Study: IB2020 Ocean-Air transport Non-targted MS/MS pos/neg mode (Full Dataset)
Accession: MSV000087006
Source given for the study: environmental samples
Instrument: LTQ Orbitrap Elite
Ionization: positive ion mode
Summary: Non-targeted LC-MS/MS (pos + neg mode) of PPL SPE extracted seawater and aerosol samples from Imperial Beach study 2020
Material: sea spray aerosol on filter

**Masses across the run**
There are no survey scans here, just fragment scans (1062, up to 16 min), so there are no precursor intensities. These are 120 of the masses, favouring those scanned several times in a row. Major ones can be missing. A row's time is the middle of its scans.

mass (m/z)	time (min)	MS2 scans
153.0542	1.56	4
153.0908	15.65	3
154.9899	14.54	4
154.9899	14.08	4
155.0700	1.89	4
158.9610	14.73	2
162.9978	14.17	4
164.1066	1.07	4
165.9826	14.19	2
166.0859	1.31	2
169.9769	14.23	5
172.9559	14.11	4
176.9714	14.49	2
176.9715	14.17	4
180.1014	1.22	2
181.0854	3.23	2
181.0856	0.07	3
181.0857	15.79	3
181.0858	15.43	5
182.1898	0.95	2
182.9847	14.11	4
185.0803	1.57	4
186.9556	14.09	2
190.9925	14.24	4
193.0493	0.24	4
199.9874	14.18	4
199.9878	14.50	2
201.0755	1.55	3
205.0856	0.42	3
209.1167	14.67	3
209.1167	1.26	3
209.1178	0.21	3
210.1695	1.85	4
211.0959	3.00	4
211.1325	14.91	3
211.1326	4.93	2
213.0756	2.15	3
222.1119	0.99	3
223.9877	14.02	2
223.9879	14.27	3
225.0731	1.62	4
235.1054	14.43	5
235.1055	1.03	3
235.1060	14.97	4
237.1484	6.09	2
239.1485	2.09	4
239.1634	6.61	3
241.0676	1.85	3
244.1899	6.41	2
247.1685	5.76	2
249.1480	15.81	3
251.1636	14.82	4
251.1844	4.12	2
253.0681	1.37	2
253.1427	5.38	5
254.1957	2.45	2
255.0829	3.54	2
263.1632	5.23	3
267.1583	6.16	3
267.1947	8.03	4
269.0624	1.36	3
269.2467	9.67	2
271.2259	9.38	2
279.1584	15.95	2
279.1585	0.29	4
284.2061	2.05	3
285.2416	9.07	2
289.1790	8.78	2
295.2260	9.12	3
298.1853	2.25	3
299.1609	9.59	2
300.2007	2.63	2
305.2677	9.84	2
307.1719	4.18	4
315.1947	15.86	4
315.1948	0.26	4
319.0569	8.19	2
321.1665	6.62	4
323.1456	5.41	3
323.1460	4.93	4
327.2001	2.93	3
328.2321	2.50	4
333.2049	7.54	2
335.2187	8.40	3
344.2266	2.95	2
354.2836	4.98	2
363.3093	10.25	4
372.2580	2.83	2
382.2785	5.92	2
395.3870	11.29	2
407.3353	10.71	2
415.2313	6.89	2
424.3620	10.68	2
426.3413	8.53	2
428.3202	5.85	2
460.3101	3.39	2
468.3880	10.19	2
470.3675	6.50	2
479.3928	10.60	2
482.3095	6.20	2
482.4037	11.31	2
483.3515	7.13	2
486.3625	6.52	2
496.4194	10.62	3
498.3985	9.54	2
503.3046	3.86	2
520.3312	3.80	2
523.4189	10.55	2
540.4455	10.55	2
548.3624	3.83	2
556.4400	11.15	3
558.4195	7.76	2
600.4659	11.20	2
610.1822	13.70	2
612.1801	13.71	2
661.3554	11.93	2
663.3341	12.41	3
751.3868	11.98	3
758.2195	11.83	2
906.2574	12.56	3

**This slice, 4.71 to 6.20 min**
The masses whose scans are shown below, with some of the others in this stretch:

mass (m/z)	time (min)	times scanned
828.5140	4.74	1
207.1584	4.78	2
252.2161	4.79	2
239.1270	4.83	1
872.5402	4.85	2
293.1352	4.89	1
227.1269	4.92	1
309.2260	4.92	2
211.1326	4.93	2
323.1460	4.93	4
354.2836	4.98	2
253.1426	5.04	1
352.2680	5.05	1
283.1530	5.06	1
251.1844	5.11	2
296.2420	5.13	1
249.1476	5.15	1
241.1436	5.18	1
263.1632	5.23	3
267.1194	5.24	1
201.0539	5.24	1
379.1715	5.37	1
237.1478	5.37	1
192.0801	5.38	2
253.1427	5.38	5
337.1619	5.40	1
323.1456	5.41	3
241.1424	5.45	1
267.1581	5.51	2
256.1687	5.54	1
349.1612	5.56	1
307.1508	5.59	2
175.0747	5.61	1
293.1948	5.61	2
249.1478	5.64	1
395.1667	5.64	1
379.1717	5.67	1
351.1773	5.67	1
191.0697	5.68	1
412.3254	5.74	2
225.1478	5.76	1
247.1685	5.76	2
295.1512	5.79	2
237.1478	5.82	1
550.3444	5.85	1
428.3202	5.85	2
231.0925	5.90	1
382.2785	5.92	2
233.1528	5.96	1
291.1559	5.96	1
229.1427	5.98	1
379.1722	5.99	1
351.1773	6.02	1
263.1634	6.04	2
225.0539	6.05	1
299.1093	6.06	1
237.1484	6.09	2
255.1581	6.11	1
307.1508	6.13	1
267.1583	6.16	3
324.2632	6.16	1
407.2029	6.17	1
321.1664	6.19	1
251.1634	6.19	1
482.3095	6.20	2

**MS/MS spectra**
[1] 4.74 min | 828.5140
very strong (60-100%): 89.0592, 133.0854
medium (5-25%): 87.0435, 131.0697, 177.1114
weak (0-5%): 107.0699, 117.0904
Likely OCCOCCOCCOCCOCCOCCOCCOCCOCCOCCOCCOCCOCCOCCOCCOCCOCCOCCO (C36H74O19, [M+NH4]+). Estimated probability 0.70. Class: Organooxygen compounds.
Chance of each structure for C36H74O19 [M+NH4]+:
  OCCOCCOCCOCCOCCOCCOCCOCCOCCOCCOCCOCCOCCOCCOCCOCCOCCOCCO, p=70%
  none of these, p=30%

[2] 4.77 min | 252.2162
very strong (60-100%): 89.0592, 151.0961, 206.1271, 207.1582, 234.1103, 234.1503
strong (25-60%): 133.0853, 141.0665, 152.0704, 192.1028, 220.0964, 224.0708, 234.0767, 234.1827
Neutral losses: C2H7N to 207.1582. Ion formula C12H30NO4+; adduct and structure open. This scan alone may not settle the call.

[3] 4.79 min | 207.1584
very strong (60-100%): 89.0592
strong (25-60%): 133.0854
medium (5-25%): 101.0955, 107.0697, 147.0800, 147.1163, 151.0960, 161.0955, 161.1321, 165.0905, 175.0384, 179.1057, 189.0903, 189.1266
Neutral losses: C4H8 to 151.0960. Tentatively Triethylene glycol monobutyl ether, CCCCOCCOCCOCCO (C10H22O4, [M+H]+). Estimated probability 0.64. Class: Organooxygen compounds.
Chance of each structure for C10H22O4 [M+H]+:
  Triethylene glycol monobutyl ether, CCCCOCCOCCOCCO, p=64%
  none of these, p=36%

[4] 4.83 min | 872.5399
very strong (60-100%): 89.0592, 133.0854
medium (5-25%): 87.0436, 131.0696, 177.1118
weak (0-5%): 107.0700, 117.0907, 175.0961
Likely OCCOCCOCCOCCOCCOCCOCCOCCOCCOCCOCCOCCOCCOCCOCCOCCOCCOCCOCCO (C38H78O20, [M+NH4]+). Estimated probability 0.73. Class: Organooxygen compounds.
Chance of each structure for C38H78O20 [M+NH4]+:
  OCCOCCOCCOCCOCCOCCOCCOCCOCCOCCOCCOCCOCCOCCOCCOCCOCCOCCOCCO, p=73%
  none of these, p=27%

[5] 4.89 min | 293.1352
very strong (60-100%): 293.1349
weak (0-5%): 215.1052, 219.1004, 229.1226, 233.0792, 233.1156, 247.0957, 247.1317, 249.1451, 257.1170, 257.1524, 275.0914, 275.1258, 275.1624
Neutral losses: CO2 to 249.1451. Best ion formula, uncertain: C14H22NaO5+. This scan alone may not settle the call.

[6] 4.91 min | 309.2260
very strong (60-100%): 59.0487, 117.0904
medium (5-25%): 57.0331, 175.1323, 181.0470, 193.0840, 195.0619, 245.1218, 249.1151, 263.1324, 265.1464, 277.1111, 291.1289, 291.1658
Likely PPG (5), CC(O)COC(C)COC(C)COC(C)COC(C)CO or a close isomer (C15H32O6, [M+H]+). Estimated probability 0.73. Class: Organooxygen compounds. This scan alone may not settle the call.
Chance of each structure for C15H32O6 [M+H]+:
  PPG (5), CC(O)COC(C)COC(C)COC(C)COC(C)CO, p=39%
  none of these, p=61%

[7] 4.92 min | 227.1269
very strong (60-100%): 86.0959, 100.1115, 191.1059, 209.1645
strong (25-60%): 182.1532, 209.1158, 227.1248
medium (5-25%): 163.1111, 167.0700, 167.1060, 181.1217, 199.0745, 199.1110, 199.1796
Neutral losses: H2O to 209.1158, 2 H2O to 191.1059, CH2O2 to 181.1217, C2H4O2 to 167.1060. Small ions: 167.1060 C10H15O2+, 167.0700 C9H11O3+, 163.1111 C11H15O+, 86.0959 C5H12N+. Commonly read as 86.0959 (leucine or isoleucine immonium), though other structures fit. No confident formula. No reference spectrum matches.

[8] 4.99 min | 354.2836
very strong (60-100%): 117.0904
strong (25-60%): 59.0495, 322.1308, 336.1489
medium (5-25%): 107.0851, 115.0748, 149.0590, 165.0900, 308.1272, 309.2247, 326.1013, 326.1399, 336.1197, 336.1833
Neutral losses: C2H7N to 309.2247. Ion formula C17H40NO6+; adduct and structure open. This scan alone may not settle the call.

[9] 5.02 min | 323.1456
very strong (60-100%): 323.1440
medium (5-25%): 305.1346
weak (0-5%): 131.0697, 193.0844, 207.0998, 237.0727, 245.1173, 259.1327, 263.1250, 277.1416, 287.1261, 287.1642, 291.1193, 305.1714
Neutral losses: H2O to 305.1346, CH4O to 291.1193, C2H4O2 to 263.1250. Likely formula C15H24O6 ([M+Na]+, ion C15H24NaO6+). This scan alone may not settle the call. Estimated probability 0.88.

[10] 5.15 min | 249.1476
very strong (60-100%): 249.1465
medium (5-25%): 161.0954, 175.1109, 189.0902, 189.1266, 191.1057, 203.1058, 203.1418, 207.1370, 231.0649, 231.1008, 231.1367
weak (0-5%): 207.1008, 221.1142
Neutral losses: H2O to 231.1367, CH2O2 to 203.1418, C2H6O to 203.1058, C2H4O2 to 189.1266. Likely formula C15H20O3 ([M+H]+, ion C15H21O3+). Estimated probability 0.84.

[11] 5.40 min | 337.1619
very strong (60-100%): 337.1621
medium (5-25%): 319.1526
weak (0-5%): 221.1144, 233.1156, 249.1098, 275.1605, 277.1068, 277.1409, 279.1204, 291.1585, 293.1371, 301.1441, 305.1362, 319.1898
Neutral losses: CH4O to 305.1362, C2H4O2 to 277.1409. Best ion formula, uncertain: C16H26NaO6+. This scan alone may not settle the call.

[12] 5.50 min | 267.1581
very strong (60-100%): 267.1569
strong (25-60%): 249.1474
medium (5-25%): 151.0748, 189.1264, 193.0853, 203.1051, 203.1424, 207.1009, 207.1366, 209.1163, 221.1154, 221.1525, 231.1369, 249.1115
Neutral losses: H2O to 249.1474, 2 H2O to 231.1369, C2H6O to 221.1154, C2H4O2 to 207.1366. Likely formula C15H22O4 ([M+H]+, ion C15H23O4+). Estimated probability 0.77.
Chance of each structure for C15H22O4 [M+H]+:
  CC1=COC2OC3(C)CCC4C(C)CCC1C24OO3, p=21%
  Deoxyartemisinin, CC1CCC2C(C)C(=O)OC3OC4(C)CCC1C32O4, p=3%
  none of these, p=76%

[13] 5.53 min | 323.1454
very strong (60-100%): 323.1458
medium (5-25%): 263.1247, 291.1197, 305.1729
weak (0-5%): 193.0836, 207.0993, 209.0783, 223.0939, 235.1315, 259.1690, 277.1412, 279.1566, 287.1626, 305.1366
Neutral losses: CH4O to 291.1197, CO2 to 279.1566, C2H4O2 to 263.1247. Likely formula C15H24O6 ([M+Na]+, ion C15H24NaO6+). This scan alone may not settle the call. Estimated probability 0.77.

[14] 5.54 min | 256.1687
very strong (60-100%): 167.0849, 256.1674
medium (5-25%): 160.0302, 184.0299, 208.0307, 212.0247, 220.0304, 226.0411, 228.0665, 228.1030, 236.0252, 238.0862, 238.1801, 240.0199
Ion formula C17H22NO+; adduct and structure open. This scan alone may not settle the call.

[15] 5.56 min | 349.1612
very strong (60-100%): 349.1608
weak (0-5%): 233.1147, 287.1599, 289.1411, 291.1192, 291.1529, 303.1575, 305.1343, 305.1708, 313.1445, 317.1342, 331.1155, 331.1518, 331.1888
Neutral losses: CH4O to 317.1342, CO2 to 305.1708, C2H4O2 to 289.1411. Likely formula C17H26O6 ([M+Na]+, ion C17H26NaO6+).

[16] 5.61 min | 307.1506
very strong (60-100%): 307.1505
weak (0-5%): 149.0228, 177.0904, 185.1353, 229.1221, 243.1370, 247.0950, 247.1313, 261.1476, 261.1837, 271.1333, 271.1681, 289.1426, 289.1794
No confident formula. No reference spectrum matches.

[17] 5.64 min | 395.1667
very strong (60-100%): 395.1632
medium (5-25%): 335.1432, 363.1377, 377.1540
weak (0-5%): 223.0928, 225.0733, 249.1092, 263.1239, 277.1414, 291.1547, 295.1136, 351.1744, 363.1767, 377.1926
Neutral losses: C5H8O4 to 263.1239, C6H10O4 to 249.1092. No confident formula. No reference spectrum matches.

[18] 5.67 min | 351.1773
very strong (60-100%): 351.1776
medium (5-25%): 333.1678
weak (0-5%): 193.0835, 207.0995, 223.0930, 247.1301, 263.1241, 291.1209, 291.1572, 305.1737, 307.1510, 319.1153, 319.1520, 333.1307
Neutral losses: CH4O to 319.1520, C2H4O2 to 291.1572. Best ion formula, uncertain: C17H28NaO6+. This scan alone may not settle the call.

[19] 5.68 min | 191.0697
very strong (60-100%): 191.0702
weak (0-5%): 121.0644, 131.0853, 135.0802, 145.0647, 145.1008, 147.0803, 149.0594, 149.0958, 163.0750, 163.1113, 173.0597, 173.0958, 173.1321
Neutral losses: H2O to 173.0597, CO to 163.0750, C2H2O to 149.0594, CH2O2 to 145.0647. Best ion formula, uncertain: C11H11O3+. Estimated probability 0.82.

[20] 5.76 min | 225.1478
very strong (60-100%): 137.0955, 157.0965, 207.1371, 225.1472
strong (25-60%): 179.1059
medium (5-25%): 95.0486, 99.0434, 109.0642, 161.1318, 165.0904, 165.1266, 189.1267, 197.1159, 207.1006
Neutral losses: H2O to 207.1371, C2H4 to 197.1159, 2 H2O to 189.1267, C2H6O to 179.1059. Likely formula C13H20O3 ([M+H]+, ion C13H21O3+). This scan alone may not settle the call. Estimated probability 0.81.

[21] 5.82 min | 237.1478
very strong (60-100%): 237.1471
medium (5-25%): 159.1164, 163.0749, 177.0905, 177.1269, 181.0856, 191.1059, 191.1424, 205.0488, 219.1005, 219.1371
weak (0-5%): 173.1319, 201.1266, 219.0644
Neutral losses: H2O to 219.1371, CH2O2 to 191.1424, C4H8 to 181.0856, C2H4O2 to 177.1269. Likely formula C14H20O3 ([M+H]+, ion C14H21O3+). This scan alone may not settle the call. Estimated probability 0.83.

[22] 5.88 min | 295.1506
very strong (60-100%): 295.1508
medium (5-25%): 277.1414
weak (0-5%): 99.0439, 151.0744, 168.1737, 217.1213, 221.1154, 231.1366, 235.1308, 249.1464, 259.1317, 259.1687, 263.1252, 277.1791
Neutral losses: CH4O to 263.1252. Best ion formula, uncertain: C14H24NaO5+.

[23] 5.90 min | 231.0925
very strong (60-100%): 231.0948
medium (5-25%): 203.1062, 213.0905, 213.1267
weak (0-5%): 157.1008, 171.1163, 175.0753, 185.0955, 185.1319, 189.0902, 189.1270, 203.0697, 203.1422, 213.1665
Small ions: 171.1163 C13H15+, 157.1008 C12H13+. No confident formula. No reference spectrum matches.

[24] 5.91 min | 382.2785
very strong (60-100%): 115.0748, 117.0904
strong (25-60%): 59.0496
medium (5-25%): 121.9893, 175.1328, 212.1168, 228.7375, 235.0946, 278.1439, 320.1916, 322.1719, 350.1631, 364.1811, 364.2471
Best ion formula, uncertain: C18H40NO7+. Estimated probability 0.63.

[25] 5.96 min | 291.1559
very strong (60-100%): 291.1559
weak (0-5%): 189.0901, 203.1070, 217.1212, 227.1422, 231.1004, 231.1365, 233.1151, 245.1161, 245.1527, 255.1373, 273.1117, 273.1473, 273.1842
Ion formula C15H24NaO4+; adduct and structure open. This scan alone may not settle the call.

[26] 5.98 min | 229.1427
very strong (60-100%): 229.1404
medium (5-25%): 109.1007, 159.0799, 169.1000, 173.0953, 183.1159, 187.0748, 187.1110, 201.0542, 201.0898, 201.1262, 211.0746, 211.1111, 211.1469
Small ions: 109.1007 C8H13+. No confident formula. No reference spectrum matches.

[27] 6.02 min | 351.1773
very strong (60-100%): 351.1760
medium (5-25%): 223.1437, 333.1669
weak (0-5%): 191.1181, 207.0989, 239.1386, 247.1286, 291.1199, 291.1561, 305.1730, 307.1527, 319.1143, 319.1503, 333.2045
Neutral losses: H2O to 333.1669, CH4O to 319.1503, C2H4O2 to 291.1561. Best ion formula, uncertain: C17H28NaO6+. This scan alone may not settle the call.

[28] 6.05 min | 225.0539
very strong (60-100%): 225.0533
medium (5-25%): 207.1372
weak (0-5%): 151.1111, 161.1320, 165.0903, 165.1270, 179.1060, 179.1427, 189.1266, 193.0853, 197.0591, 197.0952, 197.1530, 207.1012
Neutral losses: CO to 197.0591. Best ion formula, uncertain: C14H9O3+. Another ion of the same compound would help confirm this.

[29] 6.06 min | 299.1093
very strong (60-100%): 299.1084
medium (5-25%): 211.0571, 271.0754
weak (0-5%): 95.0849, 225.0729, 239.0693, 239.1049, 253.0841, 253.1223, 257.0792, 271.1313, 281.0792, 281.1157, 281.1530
Ion formula C12H20NaO7+; adduct and structure open. This scan alone may not settle the call.

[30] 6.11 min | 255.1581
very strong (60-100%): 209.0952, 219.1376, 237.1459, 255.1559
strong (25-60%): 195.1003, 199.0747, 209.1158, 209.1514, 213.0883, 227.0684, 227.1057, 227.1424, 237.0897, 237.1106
Neutral losses: 2 H2O to 219.1376, C2H6O to 209.1158. Ion formula C14H23O4+; adduct and structure open. This scan alone may not settle the call.

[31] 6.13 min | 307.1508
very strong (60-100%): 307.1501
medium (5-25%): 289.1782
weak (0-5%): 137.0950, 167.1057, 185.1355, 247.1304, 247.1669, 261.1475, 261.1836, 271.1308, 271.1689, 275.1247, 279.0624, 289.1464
Neutral losses: CH4O to 275.1247, 2 H2O to 271.1308, C2H4O2 to 247.1304. Ion formula C15H24NaO5+; adduct and structure open. Another ion of the same compound would help confirm this.

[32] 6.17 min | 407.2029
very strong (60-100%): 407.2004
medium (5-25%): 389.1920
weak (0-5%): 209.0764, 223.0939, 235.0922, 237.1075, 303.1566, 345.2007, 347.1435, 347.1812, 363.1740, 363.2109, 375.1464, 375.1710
Neutral losses: H2O to 389.1920, C2H4O2 to 347.1812. Likely formula C20H32O7 ([M+Na]+, ion C20H32NaO7+). Estimated probability 0.77.

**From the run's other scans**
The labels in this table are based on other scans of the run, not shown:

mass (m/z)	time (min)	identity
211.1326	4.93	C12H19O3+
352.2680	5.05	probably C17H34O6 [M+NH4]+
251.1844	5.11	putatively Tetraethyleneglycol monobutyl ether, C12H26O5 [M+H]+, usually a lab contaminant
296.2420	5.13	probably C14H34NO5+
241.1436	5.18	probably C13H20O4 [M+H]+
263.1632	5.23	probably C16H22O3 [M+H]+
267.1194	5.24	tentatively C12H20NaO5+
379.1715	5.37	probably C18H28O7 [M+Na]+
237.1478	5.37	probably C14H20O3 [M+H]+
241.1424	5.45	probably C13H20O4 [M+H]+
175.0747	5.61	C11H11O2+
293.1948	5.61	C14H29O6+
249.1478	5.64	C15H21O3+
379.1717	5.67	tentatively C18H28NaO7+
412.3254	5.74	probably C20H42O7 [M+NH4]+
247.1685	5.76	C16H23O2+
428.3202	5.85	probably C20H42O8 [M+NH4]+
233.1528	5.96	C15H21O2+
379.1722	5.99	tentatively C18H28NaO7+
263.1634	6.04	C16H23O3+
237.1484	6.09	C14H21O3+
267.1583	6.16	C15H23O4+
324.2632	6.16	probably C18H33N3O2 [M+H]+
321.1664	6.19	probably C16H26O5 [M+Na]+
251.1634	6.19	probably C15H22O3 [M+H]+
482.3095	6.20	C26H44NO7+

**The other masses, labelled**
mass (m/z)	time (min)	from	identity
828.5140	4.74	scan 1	likely OCCOCCOCCOCCOCCOCCOCCOCCOCCOCCOCCOCCOCCOCCOCCOCCOCCOCCO, C36H74O19 [M+NH4]+, usually a lab contaminant
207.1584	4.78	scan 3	tentatively Triethylene glycol monobutyl ether, C10H22O4 [M+H]+, usually a lab contaminant
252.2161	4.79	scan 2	probably C12H30NO4+
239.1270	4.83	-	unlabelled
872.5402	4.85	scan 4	likely OCCOCCOCCOCCOCCOCCOCCOCCOCCOCCOCCOCCOCCOCCOCCOCCOCCOCCOCCO, C38H78O20 [M+NH4]+, usually a lab contaminant
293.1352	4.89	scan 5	tentatively C14H22NaO5+
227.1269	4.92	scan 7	unlabelled
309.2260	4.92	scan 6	likely PPG (5) or an isomer, C15H32O6 [M+H]+, usually a lab contaminant
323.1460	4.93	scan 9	probably C15H24O6 [M+Na]+
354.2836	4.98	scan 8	probably C17H40NO6+
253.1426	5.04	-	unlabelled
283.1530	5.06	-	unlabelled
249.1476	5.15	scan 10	probably C15H20O3 [M+H]+
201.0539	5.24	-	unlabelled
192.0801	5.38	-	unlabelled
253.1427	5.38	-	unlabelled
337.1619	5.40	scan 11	tentatively C16H26NaO6+
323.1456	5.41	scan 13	probably C15H24O6 [M+Na]+
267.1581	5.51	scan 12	probably C15H22O4 [M+H]+
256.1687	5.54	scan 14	probably C17H22NO+
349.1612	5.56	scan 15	probably C17H26O6 [M+Na]+
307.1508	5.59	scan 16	unlabelled
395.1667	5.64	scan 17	unlabelled
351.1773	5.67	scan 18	tentatively C17H28NaO6+
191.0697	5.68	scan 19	tentatively C11H11O3+
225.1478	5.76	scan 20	probably C13H20O3 [M+H]+
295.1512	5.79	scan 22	tentatively C14H24NaO5+
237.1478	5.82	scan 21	probably C14H20O3 [M+H]+
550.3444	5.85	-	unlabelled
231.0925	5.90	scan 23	unlabelled
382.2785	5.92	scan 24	tentatively C18H40NO7+
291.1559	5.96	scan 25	probably C15H24NaO4+
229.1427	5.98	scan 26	unlabelled
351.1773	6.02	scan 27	tentatively C17H28NaO6+
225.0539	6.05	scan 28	tentatively C14H9O3+
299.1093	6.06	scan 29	probably C12H20NaO7+
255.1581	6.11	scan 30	probably C14H23O4+
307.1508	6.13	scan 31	probably C15H24NaO5+
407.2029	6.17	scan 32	probably C20H32O7 [M+Na]+